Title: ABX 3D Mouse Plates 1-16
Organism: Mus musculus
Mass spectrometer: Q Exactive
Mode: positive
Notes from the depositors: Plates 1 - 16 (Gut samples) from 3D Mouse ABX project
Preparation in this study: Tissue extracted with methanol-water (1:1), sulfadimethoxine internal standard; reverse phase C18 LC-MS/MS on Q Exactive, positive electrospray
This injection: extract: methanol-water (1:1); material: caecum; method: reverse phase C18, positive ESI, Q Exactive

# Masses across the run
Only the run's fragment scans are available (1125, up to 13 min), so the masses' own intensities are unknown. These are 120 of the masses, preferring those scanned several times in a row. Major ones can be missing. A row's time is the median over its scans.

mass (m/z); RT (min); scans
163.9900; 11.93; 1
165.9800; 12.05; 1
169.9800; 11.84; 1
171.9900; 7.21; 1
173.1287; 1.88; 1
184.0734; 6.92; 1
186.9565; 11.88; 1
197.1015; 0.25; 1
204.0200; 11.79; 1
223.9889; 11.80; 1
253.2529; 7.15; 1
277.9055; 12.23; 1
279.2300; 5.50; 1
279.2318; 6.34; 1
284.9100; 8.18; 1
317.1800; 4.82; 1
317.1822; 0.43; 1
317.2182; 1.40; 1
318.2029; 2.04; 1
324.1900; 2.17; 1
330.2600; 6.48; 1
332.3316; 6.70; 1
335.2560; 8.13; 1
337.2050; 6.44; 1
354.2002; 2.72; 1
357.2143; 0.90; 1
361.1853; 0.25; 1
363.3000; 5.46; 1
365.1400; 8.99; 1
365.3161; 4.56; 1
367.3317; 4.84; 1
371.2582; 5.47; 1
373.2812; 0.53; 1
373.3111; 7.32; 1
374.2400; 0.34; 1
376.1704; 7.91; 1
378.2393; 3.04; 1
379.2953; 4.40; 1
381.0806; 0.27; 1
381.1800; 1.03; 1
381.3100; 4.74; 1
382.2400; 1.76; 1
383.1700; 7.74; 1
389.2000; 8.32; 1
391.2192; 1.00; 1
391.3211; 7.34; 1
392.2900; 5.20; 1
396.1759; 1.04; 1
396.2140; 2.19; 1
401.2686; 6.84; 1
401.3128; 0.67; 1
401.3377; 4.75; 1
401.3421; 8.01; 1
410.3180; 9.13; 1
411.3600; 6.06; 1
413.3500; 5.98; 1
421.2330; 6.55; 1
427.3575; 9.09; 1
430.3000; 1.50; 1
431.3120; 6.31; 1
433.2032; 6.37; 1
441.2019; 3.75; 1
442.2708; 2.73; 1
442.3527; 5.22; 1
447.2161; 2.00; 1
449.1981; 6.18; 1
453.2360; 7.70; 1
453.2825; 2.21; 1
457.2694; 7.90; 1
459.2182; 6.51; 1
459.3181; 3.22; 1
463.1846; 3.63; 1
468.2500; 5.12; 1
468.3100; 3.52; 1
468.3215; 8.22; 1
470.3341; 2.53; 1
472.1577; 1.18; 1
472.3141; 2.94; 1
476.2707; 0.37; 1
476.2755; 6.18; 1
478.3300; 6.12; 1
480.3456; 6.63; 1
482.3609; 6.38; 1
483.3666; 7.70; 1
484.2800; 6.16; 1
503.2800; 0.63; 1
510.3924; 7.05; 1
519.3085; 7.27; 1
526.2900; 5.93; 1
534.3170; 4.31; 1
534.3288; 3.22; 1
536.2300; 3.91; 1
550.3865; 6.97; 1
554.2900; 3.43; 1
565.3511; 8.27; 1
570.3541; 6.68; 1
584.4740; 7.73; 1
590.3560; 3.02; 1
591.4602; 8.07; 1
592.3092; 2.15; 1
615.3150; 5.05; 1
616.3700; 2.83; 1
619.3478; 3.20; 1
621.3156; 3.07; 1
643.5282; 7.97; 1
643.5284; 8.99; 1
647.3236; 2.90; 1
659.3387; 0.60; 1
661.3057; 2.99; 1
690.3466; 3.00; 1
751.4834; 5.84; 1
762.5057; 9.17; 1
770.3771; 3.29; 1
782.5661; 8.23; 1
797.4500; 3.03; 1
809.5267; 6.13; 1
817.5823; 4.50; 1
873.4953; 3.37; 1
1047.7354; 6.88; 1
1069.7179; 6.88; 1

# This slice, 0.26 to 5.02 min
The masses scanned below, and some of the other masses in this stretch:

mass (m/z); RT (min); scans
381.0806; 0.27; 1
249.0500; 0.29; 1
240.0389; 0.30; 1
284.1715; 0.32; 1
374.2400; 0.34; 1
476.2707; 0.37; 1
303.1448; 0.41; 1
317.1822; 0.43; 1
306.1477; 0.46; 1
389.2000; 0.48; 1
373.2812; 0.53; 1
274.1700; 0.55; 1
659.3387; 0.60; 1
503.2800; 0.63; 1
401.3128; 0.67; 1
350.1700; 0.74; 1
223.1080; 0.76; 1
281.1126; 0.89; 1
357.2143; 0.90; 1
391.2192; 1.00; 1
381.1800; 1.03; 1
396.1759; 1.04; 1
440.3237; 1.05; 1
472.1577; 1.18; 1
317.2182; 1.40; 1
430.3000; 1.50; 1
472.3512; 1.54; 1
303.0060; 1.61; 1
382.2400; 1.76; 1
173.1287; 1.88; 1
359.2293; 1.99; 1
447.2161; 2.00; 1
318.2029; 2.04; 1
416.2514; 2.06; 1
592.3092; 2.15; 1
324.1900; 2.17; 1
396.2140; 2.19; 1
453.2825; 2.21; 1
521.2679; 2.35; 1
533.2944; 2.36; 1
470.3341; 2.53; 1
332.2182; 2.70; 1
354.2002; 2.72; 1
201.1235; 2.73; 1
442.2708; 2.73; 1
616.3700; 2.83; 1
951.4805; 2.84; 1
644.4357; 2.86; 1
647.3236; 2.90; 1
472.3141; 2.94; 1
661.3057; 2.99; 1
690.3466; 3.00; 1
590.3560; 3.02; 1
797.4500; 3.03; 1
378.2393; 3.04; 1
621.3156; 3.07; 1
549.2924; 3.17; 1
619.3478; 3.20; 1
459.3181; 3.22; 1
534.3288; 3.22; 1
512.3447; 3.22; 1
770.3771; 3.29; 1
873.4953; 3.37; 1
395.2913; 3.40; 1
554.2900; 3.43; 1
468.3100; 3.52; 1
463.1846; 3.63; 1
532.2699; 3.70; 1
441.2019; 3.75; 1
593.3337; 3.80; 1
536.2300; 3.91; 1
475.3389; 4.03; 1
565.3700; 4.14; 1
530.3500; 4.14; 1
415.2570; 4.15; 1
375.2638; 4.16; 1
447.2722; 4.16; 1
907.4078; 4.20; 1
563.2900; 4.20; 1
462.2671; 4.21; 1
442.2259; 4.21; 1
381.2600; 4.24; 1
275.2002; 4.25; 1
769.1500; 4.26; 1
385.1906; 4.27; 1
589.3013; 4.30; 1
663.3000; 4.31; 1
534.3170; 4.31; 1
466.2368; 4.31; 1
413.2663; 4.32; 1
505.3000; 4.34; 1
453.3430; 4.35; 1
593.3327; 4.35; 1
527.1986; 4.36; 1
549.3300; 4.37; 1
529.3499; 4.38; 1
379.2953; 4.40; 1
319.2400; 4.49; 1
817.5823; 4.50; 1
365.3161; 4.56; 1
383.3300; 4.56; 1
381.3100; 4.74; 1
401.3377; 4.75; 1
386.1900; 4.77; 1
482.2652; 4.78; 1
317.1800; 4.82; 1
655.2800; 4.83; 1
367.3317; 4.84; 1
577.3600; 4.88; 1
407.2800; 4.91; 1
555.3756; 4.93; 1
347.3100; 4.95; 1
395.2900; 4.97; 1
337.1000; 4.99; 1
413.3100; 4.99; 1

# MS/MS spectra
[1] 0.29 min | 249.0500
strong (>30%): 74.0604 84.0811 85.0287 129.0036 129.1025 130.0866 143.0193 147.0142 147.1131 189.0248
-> Small ions: 85.0287 C4H5O2+, 74.0604 C3H8NO+. Formula: undetermined. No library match.

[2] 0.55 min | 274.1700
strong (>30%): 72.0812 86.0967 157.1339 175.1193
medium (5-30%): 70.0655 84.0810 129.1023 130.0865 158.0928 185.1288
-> Small ions: 157.1339 C8H17N2O+, 129.1023 C6H13N2O+, 86.0967 C5H12N+, 84.0810 C5H10N+, 72.0812 C4H10N+, 70.0655 C4H8N+. Possible markers: 86.0967 (leucine or isoleucine immonium), 84.0810 (lysine or pipecolate immonium), 70.0655 (proline immonium). Formula: undetermined. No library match.

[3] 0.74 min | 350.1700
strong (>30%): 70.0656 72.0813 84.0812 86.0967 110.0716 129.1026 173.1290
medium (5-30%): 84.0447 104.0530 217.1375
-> The ion is C15H25N3NaO5+. Another ion of the same compound would help confirm this.
Peaks:
  70.0656: C4H8N+
  72.0813: C4H10N+
  84.0447: C4H6NO+
  84.0812: C5H10N+
  86.0967: C5H12N+
  110.0716: C5H8N3+
  129.1026: C6H13N2O+
  173.1290: C8H17N2O2+ loss of C7H8NNaO3

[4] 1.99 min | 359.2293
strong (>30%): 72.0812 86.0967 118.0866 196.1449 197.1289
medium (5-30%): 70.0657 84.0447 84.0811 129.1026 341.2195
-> Level 3: related to the [M+H]+ ion of glutaminylleucyllysine, CC(C)CC(NC(=O)C(N)CCC(N)=O)C(=O)NC(CCCCN)C(=O)O, with -CH3N (-29.0265 Da). So [M+H]+ of C16H30N4O5. The scaffold is a hypothesis.
Peaks:
  70.0657: C4H8N+
  72.0812: C4H10N+
  84.0447: C4H6NO+
  84.0811: C5H10N+
  86.0967: C5H12N+
  118.0866: C5H12NO2+
  129.1026: C6H13N2O+
  196.1449: C10H18N3O+ loss of C6H13NO4
  197.1289: C10H17N2O2+ loss of C6H14N2O3
  341.2195: C16H29N4O4+ loss of H2O

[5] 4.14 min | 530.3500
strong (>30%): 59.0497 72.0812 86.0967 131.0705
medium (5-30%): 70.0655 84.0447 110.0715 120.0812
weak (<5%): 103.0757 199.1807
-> Small ions: 131.0705 C6H11O3+, 120.0812 C8H10N+, 110.0715 C5H8N3+, 86.0967 C5H12N+, 84.0447 C4H6NO+, 72.0812 C4H10N+, 70.0655 C4H8N+, 59.0497 C3H7O+. Possible markers: 110.0715 (histidine immonium), 86.0967 (leucine or isoleucine immonium), 70.0655 (proline immonium). Formula: undetermined. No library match.

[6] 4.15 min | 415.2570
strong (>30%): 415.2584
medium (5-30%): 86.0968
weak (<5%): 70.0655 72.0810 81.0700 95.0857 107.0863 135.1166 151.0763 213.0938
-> Small ions: 151.0763 C9H11O2+, 135.1166 C10H15+, 107.0863 C8H11+, 95.0857 C7H11+, 86.0968 C5H12N+, 81.0700 C6H9+, 72.0810 C4H10N+, 70.0655 C4H8N+. Possible markers: 86.0968 (leucine or isoleucine immonium), 70.0655 (proline immonium). Tentative formulas, best first: C22H36N2NaO4+, score 0.15. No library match.

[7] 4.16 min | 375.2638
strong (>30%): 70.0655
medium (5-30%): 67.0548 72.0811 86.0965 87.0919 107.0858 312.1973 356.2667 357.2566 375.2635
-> The ion is C22H35N2O3+.
Peaks:
  67.0548: C5H7+
  70.0655: C4H8N+
  72.0811: C4H10N+
  86.0965: C5H12N+
  87.0919: C4H11N2+
  107.0858: C8H11+
  312.1973: C20H26NO2+
  375.2635: precursor

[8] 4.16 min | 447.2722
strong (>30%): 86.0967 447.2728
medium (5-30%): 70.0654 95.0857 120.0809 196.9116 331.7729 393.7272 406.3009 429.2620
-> Mass differences fit H2O to 429.2620. Small ions: 120.0809 C8H10N+, 95.0857 C7H11+, 86.0967 C5H12N+, 70.0654 C4H8N+. Possible markers: 120.0809 (phenylalanine immonium), 86.0967 (leucine or isoleucine immonium), 70.0654 (proline immonium). Tentative formulas, best first: C21H39N2O8+, score 0.16. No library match.

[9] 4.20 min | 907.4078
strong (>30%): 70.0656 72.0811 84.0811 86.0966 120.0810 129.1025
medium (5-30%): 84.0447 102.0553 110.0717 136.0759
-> Small ions: 136.0759 C8H10NO+, 129.1025 C6H13N2O+, 120.0810 C8H10N+, 110.0717 C5H8N3+, 102.0553 C4H8NO2+, 86.0966 C5H12N+, 84.0811 C5H10N+, 84.0447 C4H6NO+, 72.0811 C4H10N+, 70.0656 C4H8N+. Possible markers: 136.0759 (tyrosine immonium), 120.0810 (phenylalanine immonium), 110.0717 (histidine immonium). Formula: undetermined. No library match.

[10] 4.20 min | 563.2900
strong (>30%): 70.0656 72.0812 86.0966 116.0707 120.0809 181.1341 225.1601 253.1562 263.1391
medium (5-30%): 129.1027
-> C28H43N4O6S+; most likely C28H42N4O6S as [M+H]+. No structure assigned.
Peaks:
  70.0656: C4H8N+
  72.0812: C4H10N+
  86.0966: C5H12N+
  116.0707: C5H10NO2+
  120.0809: C8H10N+
  129.1027: C6H13N2O+
  181.1341: C10H17N2O+
  225.1601: C12H21N2O2+
  253.1562: C13H21N2O3+
  263.1391: C14H19N2O3+

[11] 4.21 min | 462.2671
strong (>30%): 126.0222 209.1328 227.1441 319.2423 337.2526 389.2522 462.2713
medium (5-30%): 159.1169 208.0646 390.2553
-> Tentative formulas, best first: C26H40NO4S+, score 0.87. Assuming C26H40NO4S+: assigned ions: 389.2522 C24H37O2S+, 337.2526 C24H33O+, 319.2423 C24H31+, 227.1441 C16H19O+, 209.1328 C16H17+, 208.0646 C7H14NO4S+, 159.1169 C12H15+, 126.0222 C2H8NO3S+. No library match.

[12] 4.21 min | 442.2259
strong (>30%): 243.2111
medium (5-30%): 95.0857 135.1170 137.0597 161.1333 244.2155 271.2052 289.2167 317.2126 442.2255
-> Best ion formula, uncertain: C22H36NO6S+.
Peaks:
  95.0857: C7H11+
  135.1170: C10H15+
  137.0597: C8H9O2+
  161.1333: C12H17+
  243.2111: C18H27+ loss of C4H9NO6S
  271.2052: C19H27O+ loss of C3H9NO5S
  289.2167: C19H29O2+ loss of C3H7NO4S
  317.2126: C20H29O3+ loss of C2H7NO3S
  442.2255: precursor

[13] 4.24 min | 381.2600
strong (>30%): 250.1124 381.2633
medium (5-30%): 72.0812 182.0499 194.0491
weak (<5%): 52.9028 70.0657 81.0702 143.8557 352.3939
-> Best ion formula, uncertain: C20H38NaO5+. A better scan would help confirm this.

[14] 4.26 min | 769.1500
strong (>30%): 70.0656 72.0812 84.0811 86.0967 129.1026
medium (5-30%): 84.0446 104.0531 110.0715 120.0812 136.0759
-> Small ions: 136.0759 C8H10NO+, 129.1026 C6H13N2O+, 120.0812 C8H10N+, 110.0715 C5H8N3+, 86.0967 C5H12N+, 84.0811 C5H10N+, 84.0446 C4H6NO+, 72.0812 C4H10N+, 70.0656 C4H8N+. Possible markers: 136.0759 (tyrosine immonium), 120.0812 (phenylalanine immonium), 110.0715 (histidine immonium). Formula: undetermined. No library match.

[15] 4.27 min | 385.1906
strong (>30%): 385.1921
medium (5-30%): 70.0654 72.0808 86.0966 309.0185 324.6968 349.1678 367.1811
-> Mass differences fit H2O to 367.1811. Tentative formulas, best first: C25H25N2O2+, score 0.74; C17H29N4O4S+, score 0.12. If right, neutral C25H24N2O2, [M+H]+. Assuming C25H25N2O2+: peaks explained: 367.1811 C25H23N2O+, 86.0966 C5H12N+, 72.0808 C4H10N+, 70.0654 C4H8N+. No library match.

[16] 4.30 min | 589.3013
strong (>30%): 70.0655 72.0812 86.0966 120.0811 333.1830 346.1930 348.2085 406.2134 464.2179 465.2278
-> Best ion formula, uncertain: C33H41N4O6+.
Peaks:
  70.0655: C4H8N+
  72.0812: C4H10N+
  86.0966: C5H12N+
  120.0811: C8H10N+
  333.1830: C18H25N2O4+
  346.1930: C22H24N3O+
  348.2085: C22H26N3O+
  406.2134: C24H28N3O3+ loss of C9H13NO3
  464.2179: C26H30N3O5+ loss of C7H11NO
  465.2278: C28H33O6+ loss of C5H8N4
Possible structures for C33H40N4O6 [M+H]+ (probability):
  CC=C1C(=CC2=NC(=Cc3[nH]c(CC4NC(=O)C(CC)=C4C)c(C)c3CCC(=O)O)C(CCC(=O)O)=C2C)NC(=O)C1C (in silico) (11%)
  none of these (89%)

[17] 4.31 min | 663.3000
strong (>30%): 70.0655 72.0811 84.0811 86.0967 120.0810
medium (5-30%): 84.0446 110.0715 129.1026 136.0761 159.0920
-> Small ions: 159.0920 C10H11N2+, 136.0761 C8H10NO+, 129.1026 C6H13N2O+, 120.0810 C8H10N+, 110.0715 C5H8N3+, 86.0967 C5H12N+, 84.0811 C5H10N+, 84.0446 C4H6NO+, 72.0811 C4H10N+, 70.0655 C4H8N+. Possible markers: 136.0761 (tyrosine immonium), 120.0810 (phenylalanine immonium), 86.0967 (leucine or isoleucine immonium). Formula: undetermined. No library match.

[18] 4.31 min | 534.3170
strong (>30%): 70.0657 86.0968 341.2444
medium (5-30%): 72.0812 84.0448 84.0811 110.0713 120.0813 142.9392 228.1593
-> Small ions: 120.0813 C8H10N+, 110.0713 C5H8N3+, 86.0968 C5H12N+, 84.0811 C5H10N+, 84.0448 C4H6NO+, 72.0812 C4H10N+, 70.0657 C4H8N+. Possible markers: 120.0813 (phenylalanine immonium), 86.0968 (leucine or isoleucine immonium), 70.0657 (proline immonium). Tentative formulas, best first: C28H44N3O7+, score 0.32. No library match.

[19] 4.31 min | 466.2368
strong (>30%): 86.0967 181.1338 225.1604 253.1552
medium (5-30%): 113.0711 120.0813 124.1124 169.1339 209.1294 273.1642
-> Small ions: 169.1339 C9H17N2O+, 124.1124 C8H14N+, 120.0813 C8H10N+, 113.0711 C5H9N2O+, 86.0967 C5H12N+. Possible markers: 86.0967 (leucine or isoleucine immonium). Tentative formulas, best first: C23H36N3O5S+, score 0.43. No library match.

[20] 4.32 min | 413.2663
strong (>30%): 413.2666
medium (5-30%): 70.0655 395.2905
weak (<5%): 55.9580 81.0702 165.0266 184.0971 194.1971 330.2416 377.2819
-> Small ions: 81.0702 C6H9+, 70.0655 C4H8N+. Possible markers: 70.0655 (proline immonium). Formula: undetermined. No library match.

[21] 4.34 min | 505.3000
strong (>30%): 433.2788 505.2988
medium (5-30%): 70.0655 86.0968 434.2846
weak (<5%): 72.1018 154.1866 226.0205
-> Small ions: 86.0968 C5H12N+, 70.0655 C4H8N+. Possible markers: 86.0968 (leucine or isoleucine immonium). Formula: undetermined. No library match.

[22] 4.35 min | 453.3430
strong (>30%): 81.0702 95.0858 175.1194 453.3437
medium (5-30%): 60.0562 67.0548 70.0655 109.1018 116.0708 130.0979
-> Small ions: 130.0979 C5H12N3O+, 116.0708 C5H10NO2+, 109.1018 C8H13+, 95.0858 C7H11+, 81.0702 C6H9+, 70.0655 C4H8N+, 67.0548 C5H7+. Tentative formulas, best first: C24H45N4O4+, score 0.12. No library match.

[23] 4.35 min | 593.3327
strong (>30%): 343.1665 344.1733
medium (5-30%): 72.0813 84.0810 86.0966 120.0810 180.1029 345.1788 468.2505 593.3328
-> C33H45N4O6+; most likely C33H44N4O6 as [M+H]+. No structure assigned. Likely class: Tetrapyrroles and derivatives.
Peaks:
  72.0813: C4H10N+
  84.0810: C5H10N+
  86.0966: C5H12N+
  120.0810: C8H10N+
  180.1029: C10H14NO2+
  343.1665: C19H23N2O4+
  344.1733: C19H24N2O4+•
  468.2505: C26H34N3O5+ loss of C7H11NO
  593.3328: precursor
Possible structures for C33H44N4O6 [M+H]+ (probability):
  CCC1=C(C)C(Cc2[nH]c(C=C3N=C(CC4NC(=O)C(C)C4CC)C(C)=C3CCC(=O)O)c(CCC(=O)O)c2C)NC1=O (in silico) (16%)
  none of these (84%)

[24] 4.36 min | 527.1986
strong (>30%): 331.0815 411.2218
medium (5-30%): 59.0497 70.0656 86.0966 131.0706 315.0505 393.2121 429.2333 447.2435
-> Mass differences fit SO3 to 447.2435. Small ions: 131.0706 C6H11O3+, 86.0966 C5H12N+, 70.0656 C4H8N+, 59.0497 C3H7O+. Possible markers: 86.0966 (leucine or isoleucine immonium). Formula: undetermined. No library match.

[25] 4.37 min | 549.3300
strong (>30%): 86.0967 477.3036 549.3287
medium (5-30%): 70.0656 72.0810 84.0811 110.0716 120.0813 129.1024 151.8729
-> Small ions: 129.1024 C6H13N2O+, 120.0813 C8H10N+, 110.0716 C5H8N3+, 86.0967 C5H12N+, 84.0811 C5H10N+, 72.0810 C4H10N+, 70.0656 C4H8N+. Possible markers: 120.0813 (phenylalanine immonium), 86.0967 (leucine or isoleucine immonium), 84.0811 (lysine or pipecolate immonium). Formula: undetermined. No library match.

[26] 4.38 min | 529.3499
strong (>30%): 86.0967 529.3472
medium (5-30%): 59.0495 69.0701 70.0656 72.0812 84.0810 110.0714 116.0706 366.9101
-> Small ions: 116.0706 C5H10NO2+, 110.0714 C5H8N3+, 86.0967 C5H12N+, 84.0810 C5H10N+, 72.0812 C4H10N+, 70.0656 C4H8N+, 69.0701 C5H9+, 59.0495 C3H7O+. Possible markers: 110.0714 (histidine immonium), 86.0967 (leucine or isoleucine immonium), 84.0810 (lysine or pipecolate immonium). Tentative formulas, best first: C27H49N2O8+, score 0.12; C28H45N6O4+, score 0.12. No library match.

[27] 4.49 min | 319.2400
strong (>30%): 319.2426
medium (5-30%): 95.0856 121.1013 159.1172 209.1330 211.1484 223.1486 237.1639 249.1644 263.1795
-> Small ions: 159.1172 C12H15+, 121.1013 C9H13+, 95.0856 C7H11+. Formula: undetermined. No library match.

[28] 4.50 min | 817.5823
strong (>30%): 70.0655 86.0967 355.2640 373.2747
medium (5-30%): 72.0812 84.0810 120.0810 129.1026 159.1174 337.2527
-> Small ions: 159.1174 C12H15+, 129.1026 C6H13N2O+, 120.0810 C8H10N+, 86.0967 C5H12N+, 84.0810 C5H10N+, 72.0812 C4H10N+, 70.0655 C4H8N+. Possible markers: 86.0967 (leucine or isoleucine immonium), 84.0810 (lysine or pipecolate immonium), 70.0655 (proline immonium). Formula: undetermined. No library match.

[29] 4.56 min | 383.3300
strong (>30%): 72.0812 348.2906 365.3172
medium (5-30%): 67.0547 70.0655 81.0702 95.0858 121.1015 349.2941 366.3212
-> Small ions: 121.1015 C9H13+, 95.0858 C7H11+, 81.0702 C6H9+, 72.0812 C4H10N+, 70.0655 C4H8N+, 67.0547 C5H7+. Possible markers: 70.0655 (proline immonium). Formula: undetermined. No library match.

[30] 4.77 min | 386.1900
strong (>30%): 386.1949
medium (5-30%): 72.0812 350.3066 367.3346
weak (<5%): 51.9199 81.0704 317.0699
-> Small ions: 81.0704 C6H9+, 72.0812 C4H10N+. Formula: undetermined. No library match.

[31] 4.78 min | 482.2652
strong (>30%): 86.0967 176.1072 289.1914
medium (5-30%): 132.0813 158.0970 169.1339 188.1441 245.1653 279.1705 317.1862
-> Tentative formulas, best first: C27H36N3O5+, score 0.51. If right, neutral C27H35N3O5, [M+H]+. Assuming C27H36N3O5+: assigned ions: 317.1862 C18H25N2O3+, 289.1914 C17H25N2O2+, 279.1705 C15H23N2O3+, 245.1653 C15H21N2O+, 188.1441 C13H18N+, 176.1072 C11H14NO+, 169.1339 C9H17N2O+, 158.0970 C11H12N+, 132.0813 C9H10N+, 86.0967 C5H12N+. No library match.

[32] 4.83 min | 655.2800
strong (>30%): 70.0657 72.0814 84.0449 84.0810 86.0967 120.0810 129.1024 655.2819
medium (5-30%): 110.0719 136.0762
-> Best ion formula, uncertain: C36H39N4O8+. A better scan would help confirm this.
Peaks:
  70.0657: C4H8N+
  72.0814: C4H10N+
  84.0449: C4H6NO+
  84.0810: C5H10N+
  86.0967: C5H12N+
  110.0719: C5H8N3+
  120.0810: C8H10N+
  129.1024: C6H13N2O+
  136.0762: C8H10NO+
  655.2819: precursor

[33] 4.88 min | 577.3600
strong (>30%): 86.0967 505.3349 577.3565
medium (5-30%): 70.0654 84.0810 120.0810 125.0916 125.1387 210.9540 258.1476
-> Small ions: 120.0810 C8H10N+, 86.0967 C5H12N+, 84.0810 C5H10N+, 70.0654 C4H8N+. Possible markers: 86.0967 (leucine or isoleucine immonium). Formula: undetermined. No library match.

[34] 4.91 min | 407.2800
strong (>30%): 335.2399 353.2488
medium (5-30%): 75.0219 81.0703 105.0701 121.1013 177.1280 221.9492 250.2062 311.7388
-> Best ion formula, uncertain: C24H39O5+. Likely class: Steroids and steroid derivatives.
Peaks:
  81.0703: C6H9+
  105.0701: C8H9+
  121.1013: C9H13+
  177.1280: C12H17O+
  353.2488: C24H33O2+ loss of 3 H2O
Possible structures for C24H38O5 [M+H]+ (probability):
  2beta,3beta-Dihydroxy-6-oxo-5alpha-cholan-24-oic Acid, CC(CCC(=O)O)C1CCC2C3CC(=O)C4CC(O)C(O)CC4(C)C3CCC12C (9%)
  7-Ketodeoxycholic acid, CC(CCC(=O)O)C1CCC2C3C(=O)CC4CC(O)CCC4(C)C3CC(O)C12C (4%)
  CC(CCC(=O)O)C1CCC2C3C(O)CC4CC(O)CCC4(C)C3C(=O)CC12C (4%)
  none of these (83%)

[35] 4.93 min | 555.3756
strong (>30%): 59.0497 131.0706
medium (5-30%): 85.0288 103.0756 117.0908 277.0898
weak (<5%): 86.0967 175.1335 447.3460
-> Level 3: related to the [M+H]+ ion of PPG (9), CC(O)COC(C)COC(C)COC(C)COC(C)COC(C)COC(C)COC(C)COC(C)CO, with +O -H2 (+13.9793 Da). So [M+H]+ of C27H54O11. Reads as CH2 oxidized to a carbonyl. The link is tentative.
Peaks:
  59.0497: C3H7O+
  117.0908: C6H13O2+
  131.0706: C6H11O3+
  175.1335: C9H19O3+

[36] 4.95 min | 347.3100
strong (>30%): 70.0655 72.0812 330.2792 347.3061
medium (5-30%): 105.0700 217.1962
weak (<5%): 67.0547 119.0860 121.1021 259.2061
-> Small ions: 105.0700 C8H9+, 72.0812 C4H10N+, 70.0655 C4H8N+. Possible markers: 70.0655 (proline immonium). Formula: undetermined. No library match.

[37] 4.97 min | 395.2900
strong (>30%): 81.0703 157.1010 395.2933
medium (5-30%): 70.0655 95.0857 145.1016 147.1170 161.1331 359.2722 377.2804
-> Best ion formula, uncertain: C22H39N2O4+. A better scan would help confirm this.
Peaks:
  70.0655: C4H8N+
  81.0703: C6H9+
  95.0857: C7H11+
  145.1016: C11H13+
  147.1170: C11H15+
  157.1010: C12H13+
  161.1331: C12H17+
  377.2804: C22H37N2O3+ loss of H2O
  395.2933: precursor

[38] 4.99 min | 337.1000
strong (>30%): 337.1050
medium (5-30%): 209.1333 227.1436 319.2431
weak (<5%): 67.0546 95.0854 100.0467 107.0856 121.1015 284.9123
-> Small ions: 121.1015 C9H13+, 107.0856 C8H11+, 95.0854 C7H11+, 67.0546 C5H7+. Formula: undetermined. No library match.

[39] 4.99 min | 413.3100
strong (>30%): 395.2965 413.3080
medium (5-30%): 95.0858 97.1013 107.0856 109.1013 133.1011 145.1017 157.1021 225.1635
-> Small ions: 157.1021 C12H13+, 145.1017 C11H13+, 133.1011 C10H13+, 109.1013 C8H13+, 107.0856 C8H11+, 97.1013 C7H13+, 95.0858 C7H11+. Formula: undetermined. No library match.

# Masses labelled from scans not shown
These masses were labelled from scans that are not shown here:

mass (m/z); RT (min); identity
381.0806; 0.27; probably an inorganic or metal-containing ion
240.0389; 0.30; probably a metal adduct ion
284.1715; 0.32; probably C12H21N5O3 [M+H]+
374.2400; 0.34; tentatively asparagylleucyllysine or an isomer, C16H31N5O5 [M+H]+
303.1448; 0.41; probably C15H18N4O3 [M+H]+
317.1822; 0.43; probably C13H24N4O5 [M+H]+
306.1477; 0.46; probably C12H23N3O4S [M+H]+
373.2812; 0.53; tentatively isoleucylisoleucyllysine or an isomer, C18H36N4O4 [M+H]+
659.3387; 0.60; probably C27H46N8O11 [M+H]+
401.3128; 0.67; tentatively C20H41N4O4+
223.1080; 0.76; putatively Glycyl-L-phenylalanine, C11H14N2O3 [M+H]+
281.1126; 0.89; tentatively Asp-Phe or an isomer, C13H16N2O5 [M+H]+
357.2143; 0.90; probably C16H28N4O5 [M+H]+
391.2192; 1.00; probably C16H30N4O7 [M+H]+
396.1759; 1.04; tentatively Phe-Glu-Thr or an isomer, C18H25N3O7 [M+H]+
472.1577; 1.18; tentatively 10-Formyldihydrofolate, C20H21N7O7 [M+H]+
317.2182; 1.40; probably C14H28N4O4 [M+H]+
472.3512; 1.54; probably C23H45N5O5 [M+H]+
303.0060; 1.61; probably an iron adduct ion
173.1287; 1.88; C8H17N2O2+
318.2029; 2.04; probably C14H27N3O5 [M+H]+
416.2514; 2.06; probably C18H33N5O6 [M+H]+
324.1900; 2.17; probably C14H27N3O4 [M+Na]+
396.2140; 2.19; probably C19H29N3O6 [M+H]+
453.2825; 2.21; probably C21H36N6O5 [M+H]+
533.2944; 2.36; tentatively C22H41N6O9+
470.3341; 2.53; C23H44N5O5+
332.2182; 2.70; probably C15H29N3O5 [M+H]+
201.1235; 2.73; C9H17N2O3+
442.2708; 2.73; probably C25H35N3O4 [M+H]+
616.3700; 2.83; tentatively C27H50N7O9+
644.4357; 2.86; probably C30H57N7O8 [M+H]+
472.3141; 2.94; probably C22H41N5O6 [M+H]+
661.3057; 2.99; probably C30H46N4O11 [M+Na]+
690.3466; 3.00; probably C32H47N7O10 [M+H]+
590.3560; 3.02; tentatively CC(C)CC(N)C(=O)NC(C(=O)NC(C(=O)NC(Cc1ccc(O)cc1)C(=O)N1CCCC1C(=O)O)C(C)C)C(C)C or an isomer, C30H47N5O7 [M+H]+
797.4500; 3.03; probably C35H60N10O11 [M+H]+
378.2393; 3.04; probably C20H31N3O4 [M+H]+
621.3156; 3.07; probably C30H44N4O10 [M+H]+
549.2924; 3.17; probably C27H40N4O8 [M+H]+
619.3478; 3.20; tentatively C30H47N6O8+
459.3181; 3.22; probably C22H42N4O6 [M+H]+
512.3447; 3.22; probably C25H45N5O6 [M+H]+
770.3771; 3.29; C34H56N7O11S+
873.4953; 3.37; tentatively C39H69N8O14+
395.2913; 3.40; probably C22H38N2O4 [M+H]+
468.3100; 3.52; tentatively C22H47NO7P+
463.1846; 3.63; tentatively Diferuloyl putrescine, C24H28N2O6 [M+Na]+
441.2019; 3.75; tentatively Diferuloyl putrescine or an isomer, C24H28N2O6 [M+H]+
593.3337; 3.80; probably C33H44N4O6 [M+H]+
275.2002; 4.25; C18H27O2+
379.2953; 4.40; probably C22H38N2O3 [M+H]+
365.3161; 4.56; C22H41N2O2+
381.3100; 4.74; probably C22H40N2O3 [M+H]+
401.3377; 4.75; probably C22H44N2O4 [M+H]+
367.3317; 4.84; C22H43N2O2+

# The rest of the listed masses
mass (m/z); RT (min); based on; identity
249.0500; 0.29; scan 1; unlabelled
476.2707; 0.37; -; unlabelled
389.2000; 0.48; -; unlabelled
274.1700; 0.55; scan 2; unlabelled
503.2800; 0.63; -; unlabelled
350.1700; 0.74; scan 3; probably C15H25N3NaO5+
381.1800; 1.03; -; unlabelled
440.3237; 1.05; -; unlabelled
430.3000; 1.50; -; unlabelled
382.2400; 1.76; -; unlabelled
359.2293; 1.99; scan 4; probably C16H30N4O5 [M+H]+
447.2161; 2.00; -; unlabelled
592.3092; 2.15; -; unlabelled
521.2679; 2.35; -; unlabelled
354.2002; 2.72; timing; probably [M+Na]+ of the molecule that gives 332.2182 (C15H29N3O5)
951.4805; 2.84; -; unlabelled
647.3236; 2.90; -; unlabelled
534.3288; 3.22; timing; probably [M+Na]+ of the molecule that gives 512.3447 (C25H45N5O6)
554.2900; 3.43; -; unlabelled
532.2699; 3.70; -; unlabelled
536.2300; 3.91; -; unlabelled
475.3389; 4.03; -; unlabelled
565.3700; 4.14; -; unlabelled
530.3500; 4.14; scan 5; unlabelled
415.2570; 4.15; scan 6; unlabelled
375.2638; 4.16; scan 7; C22H35N2O3+
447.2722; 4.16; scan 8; unlabelled
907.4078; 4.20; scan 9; unlabelled
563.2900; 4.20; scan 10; probably C28H42N4O6S [M+H]+
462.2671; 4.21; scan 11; unlabelled
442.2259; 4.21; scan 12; tentatively C22H36NO6S+
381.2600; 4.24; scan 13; tentatively C20H38NaO5+
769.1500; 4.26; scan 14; unlabelled
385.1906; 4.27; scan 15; unlabelled
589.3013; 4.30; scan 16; tentatively C33H41N4O6+
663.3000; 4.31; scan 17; unlabelled
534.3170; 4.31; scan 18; unlabelled
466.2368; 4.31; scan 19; unlabelled
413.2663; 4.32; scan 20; unlabelled
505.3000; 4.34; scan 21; unlabelled
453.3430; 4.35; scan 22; unlabelled
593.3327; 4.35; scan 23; probably C33H44N4O6 [M+H]+
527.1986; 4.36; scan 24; unlabelled
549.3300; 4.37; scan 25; unlabelled
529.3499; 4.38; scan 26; unlabelled
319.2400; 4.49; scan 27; unlabelled
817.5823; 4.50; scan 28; unlabelled
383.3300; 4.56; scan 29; unlabelled
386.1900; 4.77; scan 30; unlabelled
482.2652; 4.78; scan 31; unlabelled
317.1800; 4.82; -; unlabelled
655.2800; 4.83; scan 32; tentatively C36H39N4O8+
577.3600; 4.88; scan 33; unlabelled
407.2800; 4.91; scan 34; tentatively C24H39O5+
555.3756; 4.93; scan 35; probably C27H54O11 [M+H]+
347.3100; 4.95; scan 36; unlabelled
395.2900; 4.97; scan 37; tentatively C22H39N2O4+
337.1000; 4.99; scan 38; unlabelled
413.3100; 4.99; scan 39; unlabelled

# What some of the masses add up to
- At 2.70 min, 2 masses probably come from one molecule, C15H29N3O5: 332.2182 [M+H]+ and 354.2002 [M+Na]+.
- At 3.22 min, 2 masses probably come from one molecule, C25H45N5O6: 512.3447 [M+H]+ and 534.3288 [M+Na]+.